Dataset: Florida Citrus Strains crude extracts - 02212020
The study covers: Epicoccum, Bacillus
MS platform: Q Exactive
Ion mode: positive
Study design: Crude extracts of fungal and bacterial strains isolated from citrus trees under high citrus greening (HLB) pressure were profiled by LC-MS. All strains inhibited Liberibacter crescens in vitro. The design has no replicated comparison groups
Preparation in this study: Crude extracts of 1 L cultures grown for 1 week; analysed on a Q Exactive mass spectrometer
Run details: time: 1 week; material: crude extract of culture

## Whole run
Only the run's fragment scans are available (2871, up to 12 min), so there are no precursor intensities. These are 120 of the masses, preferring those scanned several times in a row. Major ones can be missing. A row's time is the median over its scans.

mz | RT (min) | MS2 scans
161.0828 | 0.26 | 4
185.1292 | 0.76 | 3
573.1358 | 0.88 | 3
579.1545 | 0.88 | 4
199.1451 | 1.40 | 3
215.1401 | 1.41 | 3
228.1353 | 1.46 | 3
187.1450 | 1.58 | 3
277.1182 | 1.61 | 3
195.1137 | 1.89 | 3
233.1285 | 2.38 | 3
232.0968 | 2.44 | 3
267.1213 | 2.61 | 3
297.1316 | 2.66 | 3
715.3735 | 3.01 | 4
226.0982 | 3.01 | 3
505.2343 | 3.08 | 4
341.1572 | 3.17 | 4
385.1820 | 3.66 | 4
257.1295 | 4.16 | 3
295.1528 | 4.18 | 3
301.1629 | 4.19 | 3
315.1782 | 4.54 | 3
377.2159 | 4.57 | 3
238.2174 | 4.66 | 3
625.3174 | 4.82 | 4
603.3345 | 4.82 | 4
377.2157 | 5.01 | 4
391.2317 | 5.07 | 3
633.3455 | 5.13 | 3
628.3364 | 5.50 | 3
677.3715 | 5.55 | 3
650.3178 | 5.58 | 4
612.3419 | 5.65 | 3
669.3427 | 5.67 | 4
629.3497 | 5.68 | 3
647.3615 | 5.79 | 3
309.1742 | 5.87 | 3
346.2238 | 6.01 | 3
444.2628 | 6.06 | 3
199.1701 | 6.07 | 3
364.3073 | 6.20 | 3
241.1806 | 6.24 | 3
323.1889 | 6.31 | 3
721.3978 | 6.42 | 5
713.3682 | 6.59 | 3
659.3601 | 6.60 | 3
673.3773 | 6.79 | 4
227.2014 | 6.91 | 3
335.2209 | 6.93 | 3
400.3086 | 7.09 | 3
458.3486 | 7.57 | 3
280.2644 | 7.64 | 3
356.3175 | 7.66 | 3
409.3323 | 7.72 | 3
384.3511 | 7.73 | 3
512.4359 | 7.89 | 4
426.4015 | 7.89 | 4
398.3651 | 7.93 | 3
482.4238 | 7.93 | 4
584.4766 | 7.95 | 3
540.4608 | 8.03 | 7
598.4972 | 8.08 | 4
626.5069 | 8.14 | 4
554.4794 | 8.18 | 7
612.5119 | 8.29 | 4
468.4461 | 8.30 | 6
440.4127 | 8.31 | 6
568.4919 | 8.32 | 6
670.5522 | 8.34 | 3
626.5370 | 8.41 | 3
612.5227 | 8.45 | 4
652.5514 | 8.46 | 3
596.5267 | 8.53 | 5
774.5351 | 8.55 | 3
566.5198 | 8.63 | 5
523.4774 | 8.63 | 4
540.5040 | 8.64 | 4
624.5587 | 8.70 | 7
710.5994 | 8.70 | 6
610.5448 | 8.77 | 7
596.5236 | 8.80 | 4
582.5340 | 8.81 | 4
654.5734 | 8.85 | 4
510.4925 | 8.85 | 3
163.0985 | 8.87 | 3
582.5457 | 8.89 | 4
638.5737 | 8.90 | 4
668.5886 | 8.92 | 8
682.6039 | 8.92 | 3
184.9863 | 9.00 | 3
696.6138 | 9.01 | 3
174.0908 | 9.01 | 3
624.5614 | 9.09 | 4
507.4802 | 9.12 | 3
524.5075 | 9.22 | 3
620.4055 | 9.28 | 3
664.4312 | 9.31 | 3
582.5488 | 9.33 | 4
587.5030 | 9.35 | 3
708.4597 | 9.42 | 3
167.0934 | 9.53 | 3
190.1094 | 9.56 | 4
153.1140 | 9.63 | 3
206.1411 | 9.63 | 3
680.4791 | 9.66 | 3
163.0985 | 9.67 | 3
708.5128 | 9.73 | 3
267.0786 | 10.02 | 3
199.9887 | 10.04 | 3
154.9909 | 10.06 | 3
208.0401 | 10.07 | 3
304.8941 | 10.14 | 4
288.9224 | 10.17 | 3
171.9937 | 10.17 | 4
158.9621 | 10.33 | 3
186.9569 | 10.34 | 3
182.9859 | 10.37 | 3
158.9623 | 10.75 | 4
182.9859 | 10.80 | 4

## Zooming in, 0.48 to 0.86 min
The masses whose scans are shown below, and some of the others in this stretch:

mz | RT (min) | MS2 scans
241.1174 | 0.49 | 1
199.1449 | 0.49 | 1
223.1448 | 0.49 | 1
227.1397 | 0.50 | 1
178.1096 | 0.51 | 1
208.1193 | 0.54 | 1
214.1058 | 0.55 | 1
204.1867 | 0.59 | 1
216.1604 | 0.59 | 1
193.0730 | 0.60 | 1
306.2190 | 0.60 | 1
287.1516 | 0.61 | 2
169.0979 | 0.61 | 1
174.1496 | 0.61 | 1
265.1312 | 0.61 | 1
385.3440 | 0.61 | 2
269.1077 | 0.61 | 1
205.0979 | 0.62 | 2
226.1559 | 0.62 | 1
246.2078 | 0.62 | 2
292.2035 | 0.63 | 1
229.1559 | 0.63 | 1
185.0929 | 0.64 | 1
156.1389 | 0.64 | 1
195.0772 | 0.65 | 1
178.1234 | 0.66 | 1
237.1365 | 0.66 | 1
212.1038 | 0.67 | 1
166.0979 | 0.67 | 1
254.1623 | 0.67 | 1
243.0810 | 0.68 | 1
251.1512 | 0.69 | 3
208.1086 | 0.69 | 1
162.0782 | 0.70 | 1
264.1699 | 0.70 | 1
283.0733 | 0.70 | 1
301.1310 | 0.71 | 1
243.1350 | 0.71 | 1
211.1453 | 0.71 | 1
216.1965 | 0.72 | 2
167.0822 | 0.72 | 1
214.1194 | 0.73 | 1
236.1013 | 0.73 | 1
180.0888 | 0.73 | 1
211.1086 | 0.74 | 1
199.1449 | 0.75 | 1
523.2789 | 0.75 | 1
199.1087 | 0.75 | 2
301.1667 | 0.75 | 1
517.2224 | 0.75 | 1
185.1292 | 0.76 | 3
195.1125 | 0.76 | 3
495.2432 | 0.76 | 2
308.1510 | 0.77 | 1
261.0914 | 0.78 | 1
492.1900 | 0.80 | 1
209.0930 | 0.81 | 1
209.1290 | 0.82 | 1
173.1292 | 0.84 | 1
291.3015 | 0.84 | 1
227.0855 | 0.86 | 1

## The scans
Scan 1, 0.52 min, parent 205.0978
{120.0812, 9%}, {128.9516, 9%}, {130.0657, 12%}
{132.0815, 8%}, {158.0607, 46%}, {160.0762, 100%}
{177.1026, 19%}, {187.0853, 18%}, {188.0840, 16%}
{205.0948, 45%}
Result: C11H13N2O2+; most likely C11H12N2O2 as [M+H]+. No structure assigned. Estimated probability 0.70.
Peak formulas, by exact mass:
  120.0812: C8H10N+
  130.0657: C9H8N+
  132.0815: C9H10N+
  158.0607: C10H8NO+
  160.0762: C10H10NO+
  177.1026: C10H13N2O+

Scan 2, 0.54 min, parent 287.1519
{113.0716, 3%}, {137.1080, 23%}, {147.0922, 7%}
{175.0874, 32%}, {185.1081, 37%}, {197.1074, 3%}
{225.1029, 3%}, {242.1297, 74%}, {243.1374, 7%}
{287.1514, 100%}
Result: Best ion formula, uncertain: C15H19N4O2+. Estimated probability 0.68.
Peak formulas, by exact mass:
  137.1080: C8H13N2+
  147.0922: C9H11N2+
  175.0874: C10H11N2O+
  185.1081: C12H13N2+
  197.1074: C13H13N2+
  242.1297: C14H16N3O+
  287.1514: C15H19N4O2+ precursor

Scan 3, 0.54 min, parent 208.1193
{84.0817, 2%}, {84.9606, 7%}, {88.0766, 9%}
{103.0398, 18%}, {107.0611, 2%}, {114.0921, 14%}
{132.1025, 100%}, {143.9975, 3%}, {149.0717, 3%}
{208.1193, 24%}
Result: Best ion formula, uncertain: C8H18NO5+. Estimated probability 0.83.
Peak formulas, by exact mass:
  88.0766: C4H10NO+
  103.0398: C4H7O3+
  114.0921: C6H12NO+
  132.1025: C6H14NO2+
  208.1193: C8H18NO5+ precursor

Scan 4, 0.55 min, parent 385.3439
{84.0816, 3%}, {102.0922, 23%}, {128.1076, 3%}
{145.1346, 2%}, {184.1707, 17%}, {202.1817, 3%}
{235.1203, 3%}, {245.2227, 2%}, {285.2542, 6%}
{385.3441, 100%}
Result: C22H45N2O3+; most likely C22H44N2O3 as [M+H]+. No structure assigned. Estimated probability 0.95.
Peak formulas, by exact mass:
  84.0816: C5H10N+
  102.0922: C5H12NO+
  128.1076: C7H14NO+
  145.1346: C7H17N2O+
  184.1707: C11H22NO+
  202.1817: C11H24NO2+
  245.2227: C13H29N2O2+
  285.2542: C16H33N2O2+
  385.3441: C22H45N2O3+ precursor

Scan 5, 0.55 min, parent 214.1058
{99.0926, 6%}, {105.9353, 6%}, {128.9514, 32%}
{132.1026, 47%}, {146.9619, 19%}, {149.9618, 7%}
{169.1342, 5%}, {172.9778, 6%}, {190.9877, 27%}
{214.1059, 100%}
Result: Best ion formula, uncertain: C8H17NNaO4+.

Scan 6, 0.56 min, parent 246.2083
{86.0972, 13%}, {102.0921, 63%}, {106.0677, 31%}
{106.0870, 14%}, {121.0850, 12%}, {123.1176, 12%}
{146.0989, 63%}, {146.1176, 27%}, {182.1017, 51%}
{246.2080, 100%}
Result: Best ion formula, uncertain: C13H28NO3+. A better scan would help confirm this.

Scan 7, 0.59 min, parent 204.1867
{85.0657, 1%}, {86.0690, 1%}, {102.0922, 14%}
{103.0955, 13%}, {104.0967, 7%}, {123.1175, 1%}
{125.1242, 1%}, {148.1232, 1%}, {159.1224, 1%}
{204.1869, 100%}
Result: No confident match or formula.

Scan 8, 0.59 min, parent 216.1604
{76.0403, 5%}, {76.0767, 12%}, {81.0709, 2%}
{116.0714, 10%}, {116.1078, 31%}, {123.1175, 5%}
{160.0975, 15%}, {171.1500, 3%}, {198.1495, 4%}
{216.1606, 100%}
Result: C11H22NO3+; most likely C11H21NO3 as [M+H]+. No structure assigned. Estimated probability 0.96.
Peak formulas, by exact mass:
  76.0403: C2H6NO2+
  76.0767: C3H10NO+
  81.0709: C6H9+
  116.0714: C5H10NO2+
  116.1078: C6H14NO+
  123.1175: C9H15+
  160.0975: C7H14NO3+
  198.1495: C11H20NO2+
  216.1606: C11H22NO3+ precursor
Structure candidates for C11H21NO3 [M+H]+, most likely first:
  2-(4-hydroxy-2,2,6,6-tetramethylpiperidin-1-yl)acetic acid, CC1(C)CC(O)CC(C)(C)N1CC(=O)O (in silico): 0.15
  none of these: 0.85

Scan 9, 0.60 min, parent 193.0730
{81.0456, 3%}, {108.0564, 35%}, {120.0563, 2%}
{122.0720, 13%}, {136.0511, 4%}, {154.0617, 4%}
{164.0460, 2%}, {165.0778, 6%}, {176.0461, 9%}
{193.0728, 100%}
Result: C8H9N4O2+; most likely C8H8N4O2 as [M+H]+. No structure assigned. Estimated probability 0.87.
Peak formulas, by exact mass:
  81.0456: C4H5N2+
  108.0564: C5H6N3+
  120.0563: C6H6N3+
  122.0720: C6H8N3+
  136.0511: C6H6N3O+
  154.0617: C6H8N3O2+
  164.0460: C7H6N3O2+
  165.0778: C7H9N4O+
  176.0461: C8H6N3O2+
  193.0728: C8H9N4O2+ precursor

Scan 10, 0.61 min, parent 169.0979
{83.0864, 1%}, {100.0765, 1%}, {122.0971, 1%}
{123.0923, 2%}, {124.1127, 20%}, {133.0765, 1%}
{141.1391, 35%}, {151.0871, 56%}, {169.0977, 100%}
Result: C8H13N2O2+; most likely C8H12N2O2 as [M+H]+. No structure assigned. Estimated probability 0.90.
Peak formulas, by exact mass:
  151.0871: C8H11N2O+
  169.0977: C8H13N2O2+ precursor

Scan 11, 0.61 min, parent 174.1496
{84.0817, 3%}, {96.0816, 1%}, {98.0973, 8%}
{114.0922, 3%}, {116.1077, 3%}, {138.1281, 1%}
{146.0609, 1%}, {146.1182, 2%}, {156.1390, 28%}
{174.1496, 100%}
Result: C9H20NO2+; most likely C9H19NO2 as [M+H]+. No structure assigned. Estimated probability 0.96.
Peak formulas, by exact mass:
  84.0817: C5H10N+
  98.0973: C6H12N+
  114.0922: C6H12NO+
  116.1077: C6H14NO+
  146.1182: C7H16NO2+
  156.1390: C9H18NO+
  174.1496: C9H20NO2+ precursor

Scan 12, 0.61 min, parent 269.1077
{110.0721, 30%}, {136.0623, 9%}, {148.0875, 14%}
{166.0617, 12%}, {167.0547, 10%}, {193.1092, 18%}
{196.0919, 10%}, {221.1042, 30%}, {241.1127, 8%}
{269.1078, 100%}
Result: Best ion formula, uncertain: C11H17N4O2S+. Estimated probability 0.77.
Peak formulas, by exact mass:
  110.0721: C5H8N3+
  148.0875: C8H10N3+
  166.0617: C7H8N3O2+
  193.1092: C9H13N4O+
  196.0919: C9H14N3S+
  221.1042: C10H13N4O2+
  241.1127: C10H17N4OS+
  269.1078: C11H17N4O2S+ precursor

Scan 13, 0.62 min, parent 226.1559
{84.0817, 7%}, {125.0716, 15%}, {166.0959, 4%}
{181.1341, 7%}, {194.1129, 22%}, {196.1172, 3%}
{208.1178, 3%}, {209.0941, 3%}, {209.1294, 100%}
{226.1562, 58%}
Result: Ion formula C11H20N3O2+; adduct and structure open. Estimated probability 0.94.
Peak formulas, by exact mass:
  84.0817: C5H10N+
  125.0716: C6H9N2O+
  181.1341: C10H17N2O+
  209.1294: C11H17N2O2+
  226.1562: C11H20N3O2+ precursor

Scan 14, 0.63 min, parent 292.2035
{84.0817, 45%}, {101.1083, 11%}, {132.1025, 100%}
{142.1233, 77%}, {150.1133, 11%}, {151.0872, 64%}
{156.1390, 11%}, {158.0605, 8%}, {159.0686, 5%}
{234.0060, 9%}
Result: Fragments with one fitting formula: 156.1390 C9H18NO+, 151.0872 C8H11N2O+, 142.1233 C8H16NO+, 132.1025 C6H14NO2+, 101.1083 C5H13N2+, 84.0817 C5H10N+. Often a marker: 84.0817 (lysine or pipecolate immonium); isomers are possible. Ranked ion formulas (unconfirmed): C16H26N3O2+, score 0.20.

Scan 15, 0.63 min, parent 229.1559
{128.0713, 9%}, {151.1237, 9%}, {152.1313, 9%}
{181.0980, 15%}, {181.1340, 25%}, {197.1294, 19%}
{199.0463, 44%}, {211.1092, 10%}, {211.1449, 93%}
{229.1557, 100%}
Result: Best ion formula, uncertain: C11H21N2O3+. Estimated probability 0.70.
Peak formulas, by exact mass:
  128.0713: C6H10NO2+
  151.1237: C9H15N2+
  181.0980: C9H13N2O2+
  181.1340: C10H17N2O+
  197.1294: C10H17N2O2+
  211.1449: C11H19N2O2+
  229.1557: C11H21N2O3+ precursor

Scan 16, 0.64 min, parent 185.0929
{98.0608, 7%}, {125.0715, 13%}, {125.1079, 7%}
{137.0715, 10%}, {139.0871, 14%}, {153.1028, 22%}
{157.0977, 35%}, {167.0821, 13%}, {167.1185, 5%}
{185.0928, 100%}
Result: Ion formula C8H13N2O3+; adduct and structure open. Estimated probability 0.99.
Peak formulas, by exact mass:
  98.0608: C5H8NO+
  125.0715: C6H9N2O+
  137.0715: C7H9N2O+
  139.0871: C7H11N2O+
  157.0977: C7H13N2O2+
  167.0821: C8H11N2O2+
  185.0928: C8H13N2O3+ precursor

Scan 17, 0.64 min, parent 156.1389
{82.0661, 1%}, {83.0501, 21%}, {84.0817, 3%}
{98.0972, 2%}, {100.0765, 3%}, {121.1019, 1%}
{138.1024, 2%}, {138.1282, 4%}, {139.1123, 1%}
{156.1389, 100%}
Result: Comes out with scan 11, and the two masses fit one molecule, C9H19NO2, as [M+H]+ there and [M+H-H2O]+ here. That would make the ion C9H18NO+.
Peak formulas, by exact mass:
  82.0661: C5H8N+
  83.0501: C5H7O+
  84.0817: C5H10N+
  98.0972: C6H12N+
  100.0765: C5H10NO+
  121.1019: C9H13+
  138.1282: C9H16N+
  139.1123: C9H15O+
  156.1389: C9H18NO+ precursor

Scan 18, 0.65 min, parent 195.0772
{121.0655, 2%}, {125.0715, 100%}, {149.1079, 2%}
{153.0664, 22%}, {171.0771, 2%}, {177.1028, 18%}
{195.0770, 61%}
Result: Ion formula C9H11N2O3+; adduct and structure open. Estimated probability 0.98.
Peak formulas, by exact mass:
  125.0715: C6H9N2O+
  153.0664: C7H9N2O2+
  195.0770: C9H11N2O3+ precursor

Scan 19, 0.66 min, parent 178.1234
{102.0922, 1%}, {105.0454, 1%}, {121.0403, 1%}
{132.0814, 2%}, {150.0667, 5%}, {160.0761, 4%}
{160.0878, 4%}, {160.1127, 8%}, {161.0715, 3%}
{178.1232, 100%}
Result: C11H16NO+; most likely C11H15NO as [M+H]+. No structure assigned.

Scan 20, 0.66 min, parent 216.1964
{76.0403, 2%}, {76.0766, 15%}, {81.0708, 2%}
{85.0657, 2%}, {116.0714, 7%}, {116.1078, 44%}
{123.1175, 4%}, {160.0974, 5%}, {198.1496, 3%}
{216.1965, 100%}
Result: C12H26NO2+; most likely C12H25NO2 as [M+H]+. No structure assigned. Estimated probability 0.94.
Peak formulas, by exact mass:
  76.0403: C2H6NO2+
  76.0766: C3H10NO+
  81.0708: C6H9+
  85.0657: C5H9O+
  116.0714: C5H10NO2+
  116.1078: C6H14NO+
  123.1175: C9H15+
  216.1965: C12H26NO2+ precursor
Structure candidates for C12H25NO2 [M+H]+, most likely first:
  1-(2-hydroxypropyl)-2,2,6,6-tetramethylpiperidin-4-ol, CC(O)CN1C(C)(C)CC(O)CC1(C)C: 0.09
  1-(2-methoxyethyl)-2,2,6,6-tetramethylpiperidin-4-ol, COCCN1C(C)(C)CC(O)CC1(C)C: 0.07
  1-(3-hydroxypropyl)-2,2,6,6-tetramethylpiperidin-4-ol, CC1(C)CC(O)CC(C)(C)N1CCCO (in silico): 0.05
  none of these: 0.79

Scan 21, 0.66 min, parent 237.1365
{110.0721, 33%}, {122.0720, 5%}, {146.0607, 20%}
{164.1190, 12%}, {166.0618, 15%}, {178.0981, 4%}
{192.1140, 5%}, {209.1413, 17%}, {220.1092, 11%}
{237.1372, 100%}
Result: Best ion formula, uncertain: C11H17N4O2+. This spectrum alone may not be enough to confirm it. Estimated probability 0.73.
Peak formulas, by exact mass:
  110.0721: C5H8N3+
  122.0720: C6H8N3+
  146.0607: C9H8NO+
  164.1190: C9H14N3+
  166.0618: C7H8N3O2+
  178.0981: C9H12N3O+
  192.1140: C10H14N3O+
  209.1413: C10H17N4O+
  220.1092: C11H14N3O2+
  237.1372: C11H17N4O2+ precursor
Structure candidates for C11H18N4O3 [M+H-H2O]+, most likely first:
  valylhistidine, CC(C)C(N)C(=O)NC(Cc1cnc[nH]1)C(=O)O: 0.13
  none of these: 0.87

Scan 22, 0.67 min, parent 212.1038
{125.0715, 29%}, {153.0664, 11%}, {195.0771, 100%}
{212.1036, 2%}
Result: C9H14N3O3+; most likely C9H13N3O3 as [M+H]+. No structure assigned. Estimated probability 0.94. Likely class: Carboxylic acids and derivatives.
Peak formulas, by exact mass:
  125.0715: C6H9N2O+
  153.0664: C7H9N2O2+
  195.0771: C9H11N2O3+
  212.1036: C9H14N3O3+ precursor
Structure candidates for C9H13N3O3 [M+H]+, most likely first:
  NC(=O)CC1NC(=O)C2CCCN2C1=O (in silico): 0.21
  none of these: 0.79

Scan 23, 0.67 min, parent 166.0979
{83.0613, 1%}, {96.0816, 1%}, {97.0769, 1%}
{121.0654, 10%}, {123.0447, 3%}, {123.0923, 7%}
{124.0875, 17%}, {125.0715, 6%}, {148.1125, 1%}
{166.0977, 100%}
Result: Best ion formula, uncertain: C8H12N3O+. Estimated probability 0.78.
Peak formulas, by exact mass:
  83.0613: C4H7N2+
  96.0816: C6H10N+
  97.0769: C5H9N2+
  123.0923: C7H11N2+
  124.0875: C6H10N3+
  125.0715: C6H9N2O+
  166.0977: C8H12N3O+ precursor

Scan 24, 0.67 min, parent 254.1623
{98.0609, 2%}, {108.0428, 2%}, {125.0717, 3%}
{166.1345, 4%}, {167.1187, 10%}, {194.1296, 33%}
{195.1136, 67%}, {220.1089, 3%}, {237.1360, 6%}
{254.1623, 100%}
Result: Tentatively Verpacamide A, NC(N)=NCCCC1NC(=O)C2CCCN2C1=O or a related isomer (C11H19N5O2, [M+H]+). Estimated probability 0.59. Likely class: Carboxylic acids and derivatives.
Peak formulas, by exact mass:
  125.0717: C6H9N2O+
  166.1345: C9H16N3+
  167.1187: C9H15N2O+
  194.1296: C10H16N3O+
  195.1136: C10H15N2O2+
  237.1360: C11H17N4O2+
  254.1623: C11H20N5O2+ precursor

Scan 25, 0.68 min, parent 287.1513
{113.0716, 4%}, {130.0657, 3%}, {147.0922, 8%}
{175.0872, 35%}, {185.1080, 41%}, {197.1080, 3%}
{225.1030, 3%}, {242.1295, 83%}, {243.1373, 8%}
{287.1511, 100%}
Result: Best ion formula, uncertain: C15H19N4O2+. Estimated probability 0.68.
Peak formulas, by exact mass:
  113.0716: C5H9N2O+
  147.0922: C9H11N2+
  175.0872: C10H11N2O+
  185.1080: C12H13N2+
  242.1295: C14H16N3O+
  287.1511: C15H19N4O2+ precursor

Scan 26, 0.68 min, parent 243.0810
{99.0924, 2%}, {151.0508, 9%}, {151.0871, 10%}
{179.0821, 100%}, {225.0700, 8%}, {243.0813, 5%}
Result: Level 4: C10H14N2O3S | [M+H]+.
Peak formulas, by exact mass:
  151.0508: C7H7N2O2+
  151.0871: C8H11N2O+
  179.0821: C9H11N2O2+
  225.0700: C10H13N2O2S+
  243.0813: C10H15N2O3S+ precursor

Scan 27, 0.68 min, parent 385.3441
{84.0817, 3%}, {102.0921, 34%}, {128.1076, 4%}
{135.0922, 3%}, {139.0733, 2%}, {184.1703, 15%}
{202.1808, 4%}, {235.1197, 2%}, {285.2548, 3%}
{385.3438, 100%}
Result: C22H45N2O3+; most likely C22H44N2O3 as [M+H]+. No structure assigned. Estimated probability 0.96.
Peak formulas, by exact mass:
  84.0817: C5H10N+
  102.0921: C5H12NO+
  128.1076: C7H14NO+
  135.0922: C8H11N2+
  184.1703: C11H22NO+
  202.1808: C11H24NO2+
  285.2548: C16H33N2O2+
  385.3438: C22H45N2O3+ precursor

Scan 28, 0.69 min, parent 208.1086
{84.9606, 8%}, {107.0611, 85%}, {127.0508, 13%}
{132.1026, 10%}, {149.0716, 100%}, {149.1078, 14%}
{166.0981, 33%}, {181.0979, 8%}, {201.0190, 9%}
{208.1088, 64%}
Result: C10H14N3O2+; most likely C10H13N3O2 as [M+H]+. No structure assigned. Estimated probability 0.84.
Peak formulas, by exact mass:
  107.0611: C6H7N2+
  127.0508: C5H7N2O2+
  149.0716: C8H9N2O+
  149.1078: C9H13N2+
  166.0981: C8H12N3O+
  181.0979: C9H13N2O2+
  208.1088: C10H14N3O2+ precursor

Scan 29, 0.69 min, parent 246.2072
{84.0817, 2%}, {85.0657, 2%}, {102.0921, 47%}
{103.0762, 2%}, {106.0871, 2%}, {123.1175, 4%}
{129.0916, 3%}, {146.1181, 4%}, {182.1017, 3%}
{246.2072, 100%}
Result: C13H28NO3+; most likely C13H27NO3 as [M+H]+. No structure assigned. Estimated probability 0.94.
Peak formulas, by exact mass:
  85.0657: C5H9O+
  102.0921: C5H12NO+
  123.1175: C9H15+
  129.0916: C7H13O2+
  146.1181: C7H16NO2+
  246.2072: C13H28NO3+ precursor
Structure candidates for C13H27NO3 [M+H]+, most likely first:
  CC1(C)CC(O)CC(C)(C)N1CCOCCO (in silico): 0.18
  CC1(C)CC(OCCO)CC(C)(C)N1CCO: 0.05
  CC(C)(O)CON1C(C)(C)CC(O)CC1(C)C: 0.03
  none of these: 0.74

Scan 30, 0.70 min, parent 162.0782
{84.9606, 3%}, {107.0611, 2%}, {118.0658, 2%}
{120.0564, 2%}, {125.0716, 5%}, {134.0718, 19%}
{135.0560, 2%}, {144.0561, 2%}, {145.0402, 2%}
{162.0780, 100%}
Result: Ion formula C7H8N5+; adduct and structure open.

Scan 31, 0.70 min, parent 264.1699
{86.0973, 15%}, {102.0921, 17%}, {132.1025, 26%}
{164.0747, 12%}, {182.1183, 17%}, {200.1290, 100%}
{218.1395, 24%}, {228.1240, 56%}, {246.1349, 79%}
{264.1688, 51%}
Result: Fragments with one fitting formula: 132.1025 C6H14NO2+, 102.0921 C5H12NO+, 86.0973 C5H12N+.

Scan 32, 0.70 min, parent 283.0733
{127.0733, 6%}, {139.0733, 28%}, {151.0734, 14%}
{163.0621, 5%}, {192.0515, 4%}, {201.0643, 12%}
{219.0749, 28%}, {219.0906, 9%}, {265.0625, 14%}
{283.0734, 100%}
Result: Best ion formula, uncertain: C10H16N2NaO4S+. Estimated probability 0.51.
Peak formulas, by exact mass:
  127.0733: C5H12NaO2+
  139.0733: C6H12NaO2+
  151.0734: C7H12NaO2+
  192.0515: C7H9N2NaO3+•
  219.0749: C9H12N2NaO3+
  265.0625: C10H14N2NaO3S+
  283.0734: C10H16N2NaO4S+ precursor

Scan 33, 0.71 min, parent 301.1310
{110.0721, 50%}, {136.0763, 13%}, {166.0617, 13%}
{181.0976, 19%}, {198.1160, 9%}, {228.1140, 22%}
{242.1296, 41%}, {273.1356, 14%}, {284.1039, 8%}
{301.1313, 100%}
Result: Best ion formula, uncertain: C15H17N4O3+. Estimated probability 0.54.
Peak formulas, by exact mass:
  110.0721: C5H8N3+
  136.0763: C8H10NO+
  166.0617: C7H8N3O2+
  181.0976: C9H13N2O2+
  198.1160: C13H14N2+•
  228.1140: C13H14N3O+
  242.1296: C14H16N3O+
  273.1356: C14H17N4O2+
  284.1039: C15H14N3O3+
  301.1313: C15H17N4O3+ precursor

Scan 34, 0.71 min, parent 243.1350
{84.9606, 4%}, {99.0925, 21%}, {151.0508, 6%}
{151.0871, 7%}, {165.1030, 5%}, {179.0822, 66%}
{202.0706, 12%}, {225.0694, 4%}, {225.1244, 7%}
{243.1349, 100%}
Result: C11H19N2O4+; most likely C11H18N2O4 as [M+H]+. No structure assigned. Estimated probability 0.78.
Peak formulas, by exact mass:
  99.0925: C5H11N2+
  151.0871: C8H11N2O+
  165.1030: C9H13N2O+
  179.0822: C9H11N2O2+
  225.1244: C11H17N2O3+
  243.1349: C11H19N2O4+ precursor

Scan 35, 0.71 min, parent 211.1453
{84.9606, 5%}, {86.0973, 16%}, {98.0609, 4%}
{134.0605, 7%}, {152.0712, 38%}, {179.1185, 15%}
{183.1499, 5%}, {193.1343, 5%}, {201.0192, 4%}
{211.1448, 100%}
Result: Ion formula C11H19N2O2+; adduct and structure open. Possibly formed in the source. Estimated probability 1.00.
Peak formulas, by exact mass:
  86.0973: C5H12N+
  98.0609: C5H8NO+
  134.0605: C8H8NO+
  152.0712: C8H10NO2+
  179.1185: C10H15N2O+
  183.1499: C10H19N2O+
  193.1343: C11H17N2O+
  211.1448: C11H19N2O2+ precursor

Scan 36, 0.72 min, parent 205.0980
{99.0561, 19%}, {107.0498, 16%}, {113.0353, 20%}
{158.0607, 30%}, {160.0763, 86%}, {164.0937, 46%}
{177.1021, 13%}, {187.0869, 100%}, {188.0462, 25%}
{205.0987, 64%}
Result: C11H13N2O2+; most likely C11H12N2O2 as [M+H]+. No structure assigned. Estimated probability 0.83.
Peak formulas, by exact mass:
  99.0561: C4H7N2O+
  107.0498: C7H7O+
  113.0353: C4H5N2O2+
  158.0607: C10H8NO+
  160.0763: C10H10NO+
  187.0869: C11H11N2O+
  205.0987: C11H13N2O2+ precursor

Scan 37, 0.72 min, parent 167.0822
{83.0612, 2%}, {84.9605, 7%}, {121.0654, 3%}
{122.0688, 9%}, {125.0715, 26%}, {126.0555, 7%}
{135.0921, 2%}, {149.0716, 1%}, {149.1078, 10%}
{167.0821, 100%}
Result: C8H11N2O2+; most likely C8H10N2O2 as [M+H]+. No structure assigned. Estimated probability 0.76.
Peak formulas, by exact mass:
  83.0612: C4H7N2+
  125.0715: C6H9N2O+
  126.0555: C6H8NO2+
  149.0716: C8H9N2O+
  167.0821: C8H11N2O2+ precursor
Structure candidates for C8H10N2O2 [M+H]+, most likely first:
  N-(3-amino-4-hydroxyphenyl)acetamide, CC(=O)Nc1ccc(O)c(N)c1: 0.07
  N-(4-methyl-3-oxo-4H-pyridin-2-yl)acetamide, CC(=O)NC1=NC=CC(C)C1=O: 0.06
  CC(=O)Nc1nc(C)ccc1O (in silico): 0.04
  none of these: 0.83

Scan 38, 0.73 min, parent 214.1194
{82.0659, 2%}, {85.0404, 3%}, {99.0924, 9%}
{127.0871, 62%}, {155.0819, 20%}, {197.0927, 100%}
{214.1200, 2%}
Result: C9H16N3O3+; most likely C9H15N3O3 as [M+H]+. No structure assigned. Estimated probability 0.91. Likely class: Carboxylic acids and derivatives.
Peak formulas, by exact mass:
  99.0924: C5H11N2+
  127.0871: C6H11N2O+
  155.0819: C7H11N2O2+
  197.0927: C9H13N2O3+
  214.1200: C9H16N3O3+ precursor
Structure candidates for C9H15N3O3 [M+H]+, most likely first:
  2-[(2S,5S)-3,6-dioxo-5-propan-2-ylpiperazin-2-yl]acetamide, CC(C)C1NC(=O)C(CC(N)=O)NC1=O (in silico): 0.21
  none of these: 0.79

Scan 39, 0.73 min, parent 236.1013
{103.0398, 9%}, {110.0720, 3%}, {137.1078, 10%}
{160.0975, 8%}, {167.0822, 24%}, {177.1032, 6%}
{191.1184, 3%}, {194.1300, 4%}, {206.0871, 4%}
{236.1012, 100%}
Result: Appears at about the same time as scan 38, and together they fit one molecule, C9H15N3O3, as [M+H]+ there and [M+Na]+ here. So this ion is probably C9H15N3NaO3+.
Peak formulas, by exact mass:
  103.0398: C4H7O3+
  110.0720: C5H8N3+
  137.1078: C8H13N2+
  160.0975: C7H14NO3+
  167.0822: C8H11N2O2+
  236.1012: C9H15N3NaO3+ precursor

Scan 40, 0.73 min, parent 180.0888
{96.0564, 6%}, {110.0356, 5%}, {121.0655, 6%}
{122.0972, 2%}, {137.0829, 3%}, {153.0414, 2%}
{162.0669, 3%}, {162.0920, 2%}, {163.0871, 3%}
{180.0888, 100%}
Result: Best ion formula, uncertain: C7H10N5O+. A better scan would help confirm this.

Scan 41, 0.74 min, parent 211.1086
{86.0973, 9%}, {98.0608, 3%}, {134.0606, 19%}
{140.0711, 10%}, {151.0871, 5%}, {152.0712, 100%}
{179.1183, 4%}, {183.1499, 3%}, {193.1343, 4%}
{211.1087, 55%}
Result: [M+H]+ of C10H14N2O3; best candidate, uncertain: CC(=O)NCc1c(CO)cnc(C)c1O. Estimated probability 0.60.
Peak formulas, by exact mass:
  86.0973: C5H12N+
  134.0606: C8H8NO+
  140.0711: C7H10NO2+
  151.0871: C8H11N2O+
  152.0712: C8H10NO2+
  211.1087: C10H15N2O3+ precursor
Structure candidates for C10H14N2O3 [M+H]+, most likely first:
  CC(=O)NCc1c(CO)cnc(C)c1O: 0.60
  CC(=O)NCc1c(C)cc(C)n(O)c1=O: 0.04
  none of these: 0.36

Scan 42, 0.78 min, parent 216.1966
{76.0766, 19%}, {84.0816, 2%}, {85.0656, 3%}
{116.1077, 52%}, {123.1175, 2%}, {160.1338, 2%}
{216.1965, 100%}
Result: Ion formula C12H26NO2+; adduct and structure open. Estimated probability 1.00.
Peak formulas, by exact mass:
  76.0766: C3H10NO+
  84.0816: C5H10N+
  85.0656: C5H9O+
  116.1077: C6H14NO+
  123.1175: C9H15+
  216.1965: C12H26NO2+ precursor

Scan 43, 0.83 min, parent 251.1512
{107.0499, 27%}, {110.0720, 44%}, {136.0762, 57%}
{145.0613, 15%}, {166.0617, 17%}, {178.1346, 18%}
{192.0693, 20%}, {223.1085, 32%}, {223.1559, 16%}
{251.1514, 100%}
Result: Best ion formula, uncertain: C12H19N4O2+. Estimated probability 0.55. Likely class: Carboxylic acids and derivatives.
Peak formulas, by exact mass:
  107.0499: C7H7O+
  110.0720: C5H8N3+
  136.0762: C8H10NO+
  166.0617: C7H8N3O2+
  178.1346: C10H16N3+
  223.1559: C11H19N4O+
  251.1514: C12H19N4O2+ precursor

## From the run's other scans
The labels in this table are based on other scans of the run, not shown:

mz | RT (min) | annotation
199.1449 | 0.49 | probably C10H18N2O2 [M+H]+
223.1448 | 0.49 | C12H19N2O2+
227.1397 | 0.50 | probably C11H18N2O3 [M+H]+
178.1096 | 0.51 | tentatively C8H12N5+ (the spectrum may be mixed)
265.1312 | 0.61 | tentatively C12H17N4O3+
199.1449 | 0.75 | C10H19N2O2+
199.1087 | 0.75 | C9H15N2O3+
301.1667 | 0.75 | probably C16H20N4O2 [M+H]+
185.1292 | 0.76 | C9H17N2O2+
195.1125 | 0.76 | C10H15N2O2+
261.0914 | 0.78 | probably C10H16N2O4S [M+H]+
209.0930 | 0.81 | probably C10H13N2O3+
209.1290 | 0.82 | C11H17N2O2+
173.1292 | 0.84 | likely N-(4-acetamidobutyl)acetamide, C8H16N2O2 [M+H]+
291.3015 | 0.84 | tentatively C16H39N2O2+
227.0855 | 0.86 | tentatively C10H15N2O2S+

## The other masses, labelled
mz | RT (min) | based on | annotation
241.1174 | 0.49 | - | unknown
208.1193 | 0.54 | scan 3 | tentatively C8H18NO5+
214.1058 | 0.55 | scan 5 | tentatively C8H17NNaO4+
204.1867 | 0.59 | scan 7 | unknown
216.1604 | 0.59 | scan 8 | probably C11H21NO3 [M+H]+
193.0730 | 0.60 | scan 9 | probably C8H8N4O2 [M+H]+
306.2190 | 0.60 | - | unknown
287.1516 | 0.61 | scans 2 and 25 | tentatively C15H19N4O2+
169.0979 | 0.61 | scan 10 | probably C8H12N2O2 [M+H]+
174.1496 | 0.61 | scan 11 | probably C9H19NO2 [M+H]+
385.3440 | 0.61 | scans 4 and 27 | probably C22H44N2O3 [M+H]+
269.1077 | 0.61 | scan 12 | tentatively C11H17N4O2S+
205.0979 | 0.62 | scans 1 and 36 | probably C11H12N2O2 [M+H]+
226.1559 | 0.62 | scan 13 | C11H20N3O2+
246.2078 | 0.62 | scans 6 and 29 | probably C13H27NO3 [M+H]+
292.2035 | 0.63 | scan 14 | unknown
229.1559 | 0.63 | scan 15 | tentatively C11H21N2O3+
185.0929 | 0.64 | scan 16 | C8H13N2O3+
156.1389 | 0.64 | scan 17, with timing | probably [M+H-H2O]+ of the molecule that gives 174.1496 (C9H19NO2)
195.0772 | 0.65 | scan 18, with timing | probably [M+H-NH3]+ of the molecule that gives 212.1038 (C9H13N3O3)
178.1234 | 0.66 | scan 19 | probably C11H15NO [M+H]+
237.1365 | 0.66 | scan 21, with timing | probably [M+H-NH3]+ of the molecule that gives 254.1623 (tentatively Verpacamide A or an isomer)
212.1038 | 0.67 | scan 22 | probably C9H13N3O3 [M+H]+
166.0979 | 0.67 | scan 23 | tentatively C8H12N3O+
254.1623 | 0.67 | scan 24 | tentatively Verpacamide A or an isomer, C11H19N5O2 [M+H]+
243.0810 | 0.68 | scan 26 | probably C10H14N2O3S [M+H]+
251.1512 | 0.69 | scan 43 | tentatively C12H19N4O2+
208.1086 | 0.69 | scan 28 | probably C10H13N3O2 [M+H]+
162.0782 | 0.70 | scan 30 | probably C7H8N5+
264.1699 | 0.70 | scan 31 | unknown
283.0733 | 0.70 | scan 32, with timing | probably [M+Na]+ of the molecule that gives 261.0914 (C10H16N2O4S)
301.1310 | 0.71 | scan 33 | tentatively C15H17N4O3+
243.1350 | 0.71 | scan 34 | probably C11H18N2O4 [M+H]+
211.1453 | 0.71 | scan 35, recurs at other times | C11H19N2O2+ (perhaps background, or a peak's tail)
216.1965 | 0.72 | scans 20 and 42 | probably C12H25NO2 [M+H]+
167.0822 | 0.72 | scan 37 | probably C8H10N2O2 [M+H]+
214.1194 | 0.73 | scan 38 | probably C9H15N3O3 [M+H]+
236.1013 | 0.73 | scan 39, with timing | probably [M+Na]+ of the molecule that gives 214.1194 (C9H15N3O3)
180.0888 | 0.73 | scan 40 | tentatively C7H10N5O+
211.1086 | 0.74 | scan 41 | tentatively CC(=O)NCc1c(CO)cnc(C)c1O, C10H14N2O3 [M+H]+
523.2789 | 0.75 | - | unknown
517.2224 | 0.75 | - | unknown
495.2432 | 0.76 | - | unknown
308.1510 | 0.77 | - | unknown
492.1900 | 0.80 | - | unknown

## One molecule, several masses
- At 0.61 min, 2 masses probably come from one molecule, C9H19NO2: 174.1496 [M+H]+ and 156.1389 [M+H-H2O]+.
- At 0.67 min, 2 masses probably come from one molecule, C9H13N3O3: 212.1038 [M+H]+ and 195.0772 [M+H-NH3]+.
- At 0.67 min, 2 masses probably come from one molecule, tentatively Verpacamide A or an isomer (C11H19N5O2): 254.1623 [M+H]+ and 237.1365 [M+H-NH3]+.
- At 0.73 min, 2 masses probably come from one molecule, C9H15N3O3: 214.1194 [M+H]+ and 236.1013 [M+Na]+.
- At 0.78 min, 2 masses probably come from one molecule, C10H16N2O4S: 261.0914 [M+H]+ and 283.0733 [M+Na]+.